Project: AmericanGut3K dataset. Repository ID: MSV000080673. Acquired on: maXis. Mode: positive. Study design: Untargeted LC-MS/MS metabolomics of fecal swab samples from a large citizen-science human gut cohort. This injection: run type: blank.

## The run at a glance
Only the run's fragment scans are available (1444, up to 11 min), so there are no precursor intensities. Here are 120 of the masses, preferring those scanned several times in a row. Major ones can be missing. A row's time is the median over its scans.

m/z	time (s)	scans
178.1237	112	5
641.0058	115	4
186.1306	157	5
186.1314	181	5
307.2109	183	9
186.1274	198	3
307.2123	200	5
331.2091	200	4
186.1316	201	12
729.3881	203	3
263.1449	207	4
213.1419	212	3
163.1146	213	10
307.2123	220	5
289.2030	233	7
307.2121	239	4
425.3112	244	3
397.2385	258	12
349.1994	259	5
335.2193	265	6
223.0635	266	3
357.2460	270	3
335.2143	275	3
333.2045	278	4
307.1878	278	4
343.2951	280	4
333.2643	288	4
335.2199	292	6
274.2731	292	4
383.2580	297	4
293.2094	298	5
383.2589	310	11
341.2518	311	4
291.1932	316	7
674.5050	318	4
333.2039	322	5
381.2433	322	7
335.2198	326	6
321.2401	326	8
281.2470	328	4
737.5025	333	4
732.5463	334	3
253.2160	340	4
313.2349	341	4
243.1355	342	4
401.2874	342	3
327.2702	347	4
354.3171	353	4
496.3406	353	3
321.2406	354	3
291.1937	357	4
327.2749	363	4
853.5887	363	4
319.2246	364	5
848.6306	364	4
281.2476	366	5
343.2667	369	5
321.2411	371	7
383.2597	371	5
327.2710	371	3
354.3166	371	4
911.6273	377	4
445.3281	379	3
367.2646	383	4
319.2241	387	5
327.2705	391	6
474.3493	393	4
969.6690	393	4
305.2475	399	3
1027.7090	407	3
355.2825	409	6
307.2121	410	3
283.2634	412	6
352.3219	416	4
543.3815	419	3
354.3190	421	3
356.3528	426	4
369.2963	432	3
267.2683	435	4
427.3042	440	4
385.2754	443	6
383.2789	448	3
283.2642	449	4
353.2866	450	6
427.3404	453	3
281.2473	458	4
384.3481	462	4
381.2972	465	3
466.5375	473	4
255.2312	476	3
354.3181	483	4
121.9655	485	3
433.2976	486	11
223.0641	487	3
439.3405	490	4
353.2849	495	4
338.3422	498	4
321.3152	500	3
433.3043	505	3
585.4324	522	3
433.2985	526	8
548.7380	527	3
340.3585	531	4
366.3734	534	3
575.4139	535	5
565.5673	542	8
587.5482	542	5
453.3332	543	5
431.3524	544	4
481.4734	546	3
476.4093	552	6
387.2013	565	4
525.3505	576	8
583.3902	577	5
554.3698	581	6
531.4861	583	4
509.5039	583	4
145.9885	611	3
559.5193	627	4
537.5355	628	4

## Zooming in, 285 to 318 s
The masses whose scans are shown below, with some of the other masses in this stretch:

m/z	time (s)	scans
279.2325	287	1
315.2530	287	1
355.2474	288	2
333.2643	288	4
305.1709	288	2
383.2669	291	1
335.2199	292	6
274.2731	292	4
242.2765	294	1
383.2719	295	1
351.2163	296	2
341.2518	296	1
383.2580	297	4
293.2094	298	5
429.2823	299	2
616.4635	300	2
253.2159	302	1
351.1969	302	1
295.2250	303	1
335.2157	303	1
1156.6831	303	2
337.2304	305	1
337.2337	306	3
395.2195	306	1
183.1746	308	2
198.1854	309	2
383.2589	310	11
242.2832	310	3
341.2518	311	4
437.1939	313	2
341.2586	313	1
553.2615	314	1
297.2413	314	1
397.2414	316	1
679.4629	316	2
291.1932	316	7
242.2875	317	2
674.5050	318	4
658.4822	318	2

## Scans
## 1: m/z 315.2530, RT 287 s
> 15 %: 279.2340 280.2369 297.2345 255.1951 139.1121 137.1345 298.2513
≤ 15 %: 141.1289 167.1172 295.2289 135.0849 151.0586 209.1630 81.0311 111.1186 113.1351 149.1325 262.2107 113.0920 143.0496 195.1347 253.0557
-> The ion is C18H35O4+. A better scan would help confirm this.

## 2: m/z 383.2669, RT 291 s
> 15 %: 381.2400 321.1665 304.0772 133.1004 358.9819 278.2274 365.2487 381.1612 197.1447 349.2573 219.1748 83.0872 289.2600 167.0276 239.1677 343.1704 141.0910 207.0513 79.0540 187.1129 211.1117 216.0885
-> Low-mass fragments fit 141.0910 C8H13O2+, 133.1004 C10H13+, 79.0540 C6H7+.

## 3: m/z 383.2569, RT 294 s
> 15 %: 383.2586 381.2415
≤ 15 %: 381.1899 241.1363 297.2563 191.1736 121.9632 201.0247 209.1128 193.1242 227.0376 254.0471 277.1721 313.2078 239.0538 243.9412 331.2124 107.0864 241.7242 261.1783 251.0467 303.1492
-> Ion formula probably C25H35O3+. A better scan would help confirm this.

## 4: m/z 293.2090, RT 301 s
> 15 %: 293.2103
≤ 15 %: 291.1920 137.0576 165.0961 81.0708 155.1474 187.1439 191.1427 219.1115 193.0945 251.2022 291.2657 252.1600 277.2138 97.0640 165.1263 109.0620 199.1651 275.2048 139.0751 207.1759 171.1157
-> The ion is C18H29O3+. A better scan would help confirm this.

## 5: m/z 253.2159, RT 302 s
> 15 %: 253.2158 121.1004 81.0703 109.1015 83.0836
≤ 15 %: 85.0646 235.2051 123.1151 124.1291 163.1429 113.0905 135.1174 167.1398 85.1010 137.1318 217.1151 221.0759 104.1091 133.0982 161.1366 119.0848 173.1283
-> The ion is C16H29O2+.

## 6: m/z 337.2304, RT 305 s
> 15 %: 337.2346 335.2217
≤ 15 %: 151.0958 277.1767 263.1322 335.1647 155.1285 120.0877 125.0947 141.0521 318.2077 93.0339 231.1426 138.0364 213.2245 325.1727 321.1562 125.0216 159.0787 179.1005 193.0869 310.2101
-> Low-mass fragments fit 155.1285 C7H15N4+, 93.0339 C6H5O+.

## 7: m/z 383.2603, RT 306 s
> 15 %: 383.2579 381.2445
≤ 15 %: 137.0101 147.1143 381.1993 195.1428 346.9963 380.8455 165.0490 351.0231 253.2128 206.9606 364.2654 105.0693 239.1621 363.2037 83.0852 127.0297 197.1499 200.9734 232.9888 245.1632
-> Ion formula probably C25H35O3+. A better scan would help confirm this.

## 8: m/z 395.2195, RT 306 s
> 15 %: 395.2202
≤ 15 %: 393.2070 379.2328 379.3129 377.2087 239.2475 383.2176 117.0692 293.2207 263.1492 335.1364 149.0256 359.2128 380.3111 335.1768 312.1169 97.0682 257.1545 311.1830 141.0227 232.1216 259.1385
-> Neutral losses: H2O to 377.2087. Low-mass fragments fit 117.0692 C9H9+.

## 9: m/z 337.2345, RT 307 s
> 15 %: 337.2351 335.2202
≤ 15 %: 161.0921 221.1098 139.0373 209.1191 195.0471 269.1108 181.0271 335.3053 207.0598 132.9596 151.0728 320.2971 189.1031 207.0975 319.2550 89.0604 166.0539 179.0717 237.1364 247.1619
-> Ion formula probably C18H34NaO4+.

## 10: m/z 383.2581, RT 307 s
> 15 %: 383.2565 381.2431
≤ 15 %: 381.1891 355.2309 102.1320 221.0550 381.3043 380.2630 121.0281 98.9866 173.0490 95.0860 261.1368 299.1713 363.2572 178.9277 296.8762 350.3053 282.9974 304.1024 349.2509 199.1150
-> Ion formula probably C25H35O3+. A better scan would help confirm this.

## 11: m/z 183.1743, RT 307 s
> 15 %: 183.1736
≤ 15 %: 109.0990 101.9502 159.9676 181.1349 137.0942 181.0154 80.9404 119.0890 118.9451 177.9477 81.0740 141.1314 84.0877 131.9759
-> The ion is C12H23O+. A better scan would help confirm this.

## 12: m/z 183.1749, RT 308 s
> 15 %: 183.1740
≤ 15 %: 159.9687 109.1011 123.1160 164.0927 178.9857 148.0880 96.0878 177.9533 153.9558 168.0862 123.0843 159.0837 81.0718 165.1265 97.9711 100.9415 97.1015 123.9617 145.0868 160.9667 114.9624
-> The ion is C12H23O+. A better scan would help confirm this.

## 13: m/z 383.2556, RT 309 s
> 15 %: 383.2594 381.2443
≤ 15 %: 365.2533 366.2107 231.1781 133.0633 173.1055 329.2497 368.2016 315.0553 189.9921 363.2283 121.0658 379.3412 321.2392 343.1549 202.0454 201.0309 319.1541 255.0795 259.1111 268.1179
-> Ion formula probably C25H35O3+. A better scan would help confirm this.

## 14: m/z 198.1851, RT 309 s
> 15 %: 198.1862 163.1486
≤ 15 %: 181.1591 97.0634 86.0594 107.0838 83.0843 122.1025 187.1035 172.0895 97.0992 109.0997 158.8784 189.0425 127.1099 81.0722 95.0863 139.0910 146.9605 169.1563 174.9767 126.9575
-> Ion C12H24NO+, likely [M+H]+ of C12H23NO; structure open.

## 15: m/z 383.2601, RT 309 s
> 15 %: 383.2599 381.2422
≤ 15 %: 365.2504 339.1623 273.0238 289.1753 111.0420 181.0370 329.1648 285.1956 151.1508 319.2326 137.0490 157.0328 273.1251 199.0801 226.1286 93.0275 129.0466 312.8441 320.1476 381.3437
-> Ion formula probably C25H35O3+. A better scan would help confirm this.

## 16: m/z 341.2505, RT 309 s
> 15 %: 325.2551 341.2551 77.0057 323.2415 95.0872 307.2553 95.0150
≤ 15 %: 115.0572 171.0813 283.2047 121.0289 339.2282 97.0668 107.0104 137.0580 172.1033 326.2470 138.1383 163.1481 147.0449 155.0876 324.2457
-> Low-mass fragments fit 163.1481 C12H19+. Tentative formulas, best first: C20H37O2S+, score 0.08.

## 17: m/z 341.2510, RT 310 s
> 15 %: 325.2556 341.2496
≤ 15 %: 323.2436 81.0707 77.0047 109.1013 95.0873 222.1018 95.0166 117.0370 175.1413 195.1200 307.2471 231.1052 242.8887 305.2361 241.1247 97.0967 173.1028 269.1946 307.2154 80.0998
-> Ion formula probably C20H37O2S+. A better scan would help confirm this.

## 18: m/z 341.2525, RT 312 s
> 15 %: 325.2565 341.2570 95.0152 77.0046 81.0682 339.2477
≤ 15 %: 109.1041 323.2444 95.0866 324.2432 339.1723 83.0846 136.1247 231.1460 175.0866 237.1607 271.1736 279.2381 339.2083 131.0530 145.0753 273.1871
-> Ion formula probably C20H37O2S+. A better scan would help confirm this.

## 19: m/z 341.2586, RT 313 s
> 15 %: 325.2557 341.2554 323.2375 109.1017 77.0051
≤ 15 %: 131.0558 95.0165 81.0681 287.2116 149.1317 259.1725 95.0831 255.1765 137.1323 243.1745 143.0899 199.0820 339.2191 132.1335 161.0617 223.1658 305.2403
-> Low-mass fragments fit 149.1317 C11H17+, 137.1323 C10H17+, 109.1017 C8H13+.

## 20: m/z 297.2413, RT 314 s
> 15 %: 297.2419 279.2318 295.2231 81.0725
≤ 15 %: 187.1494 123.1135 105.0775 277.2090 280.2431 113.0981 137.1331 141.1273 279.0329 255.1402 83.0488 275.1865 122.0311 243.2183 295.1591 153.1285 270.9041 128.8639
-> Ion formula probably C18H33O3+.

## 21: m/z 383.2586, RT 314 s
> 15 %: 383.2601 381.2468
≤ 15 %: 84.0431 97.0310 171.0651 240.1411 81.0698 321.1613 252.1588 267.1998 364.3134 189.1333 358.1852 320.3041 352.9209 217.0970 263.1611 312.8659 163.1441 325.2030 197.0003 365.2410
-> Ion formula probably C25H35O3+. A better scan would help confirm this.

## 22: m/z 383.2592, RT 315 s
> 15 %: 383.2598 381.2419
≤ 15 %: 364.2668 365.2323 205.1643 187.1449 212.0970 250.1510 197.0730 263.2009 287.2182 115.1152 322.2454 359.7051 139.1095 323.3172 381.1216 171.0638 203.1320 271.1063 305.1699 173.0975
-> Ion formula probably C25H35O3+. A better scan would help confirm this.

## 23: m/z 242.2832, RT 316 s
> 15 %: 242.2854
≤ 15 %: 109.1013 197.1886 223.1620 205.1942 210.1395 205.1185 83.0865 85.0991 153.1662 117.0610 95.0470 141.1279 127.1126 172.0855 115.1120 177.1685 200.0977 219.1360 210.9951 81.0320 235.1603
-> The ion is C16H36N+. A better scan would help confirm this.

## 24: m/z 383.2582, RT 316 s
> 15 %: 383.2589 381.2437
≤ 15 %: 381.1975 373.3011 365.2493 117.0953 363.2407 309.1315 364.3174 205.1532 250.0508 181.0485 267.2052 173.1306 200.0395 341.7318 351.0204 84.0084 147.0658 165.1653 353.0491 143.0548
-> Ion formula probably C25H35O3+.

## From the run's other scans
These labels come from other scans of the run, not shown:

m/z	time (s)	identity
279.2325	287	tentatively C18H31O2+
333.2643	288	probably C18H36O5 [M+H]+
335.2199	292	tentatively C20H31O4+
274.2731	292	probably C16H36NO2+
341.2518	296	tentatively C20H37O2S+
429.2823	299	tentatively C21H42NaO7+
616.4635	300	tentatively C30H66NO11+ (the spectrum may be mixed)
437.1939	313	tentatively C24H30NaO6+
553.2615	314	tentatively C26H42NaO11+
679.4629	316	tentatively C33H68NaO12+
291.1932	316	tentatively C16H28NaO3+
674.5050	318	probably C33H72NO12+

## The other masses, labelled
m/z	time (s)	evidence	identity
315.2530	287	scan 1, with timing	probably [M+H-H2O]+ of the molecule that gives 333.2643 (C18H36O5)
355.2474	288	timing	probably [M+Na]+ of the molecule that gives 333.2643 (C18H36O5)
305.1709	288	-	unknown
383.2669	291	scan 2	unknown
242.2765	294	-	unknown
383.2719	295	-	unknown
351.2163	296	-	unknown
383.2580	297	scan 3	tentatively C25H35O3+
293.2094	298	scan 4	probably C18H29O3+
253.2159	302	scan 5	probably C16H29O2+
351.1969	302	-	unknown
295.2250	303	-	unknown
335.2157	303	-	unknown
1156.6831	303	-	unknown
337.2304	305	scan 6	unknown
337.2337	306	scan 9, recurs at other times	tentatively C18H34NaO4+ (perhaps background, or a peak's tail)
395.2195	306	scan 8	unknown
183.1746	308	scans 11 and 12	probably C12H23O+
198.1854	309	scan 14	probably C12H23NO [M+H]+
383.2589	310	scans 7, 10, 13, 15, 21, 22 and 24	tentatively C25H35O3+
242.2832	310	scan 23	probably C16H36N+
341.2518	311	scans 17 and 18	tentatively C20H37O2S+
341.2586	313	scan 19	unknown
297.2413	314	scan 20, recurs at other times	tentatively C18H33O3+ (perhaps background, or a peak's tail)
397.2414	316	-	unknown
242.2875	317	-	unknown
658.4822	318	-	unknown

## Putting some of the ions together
- At 288 s, 3 masses probably come from one molecule, C18H36O5: 333.2643 [M+H]+, 355.2474 [M+Na]+ and 315.2530 [M+H-H2O]+.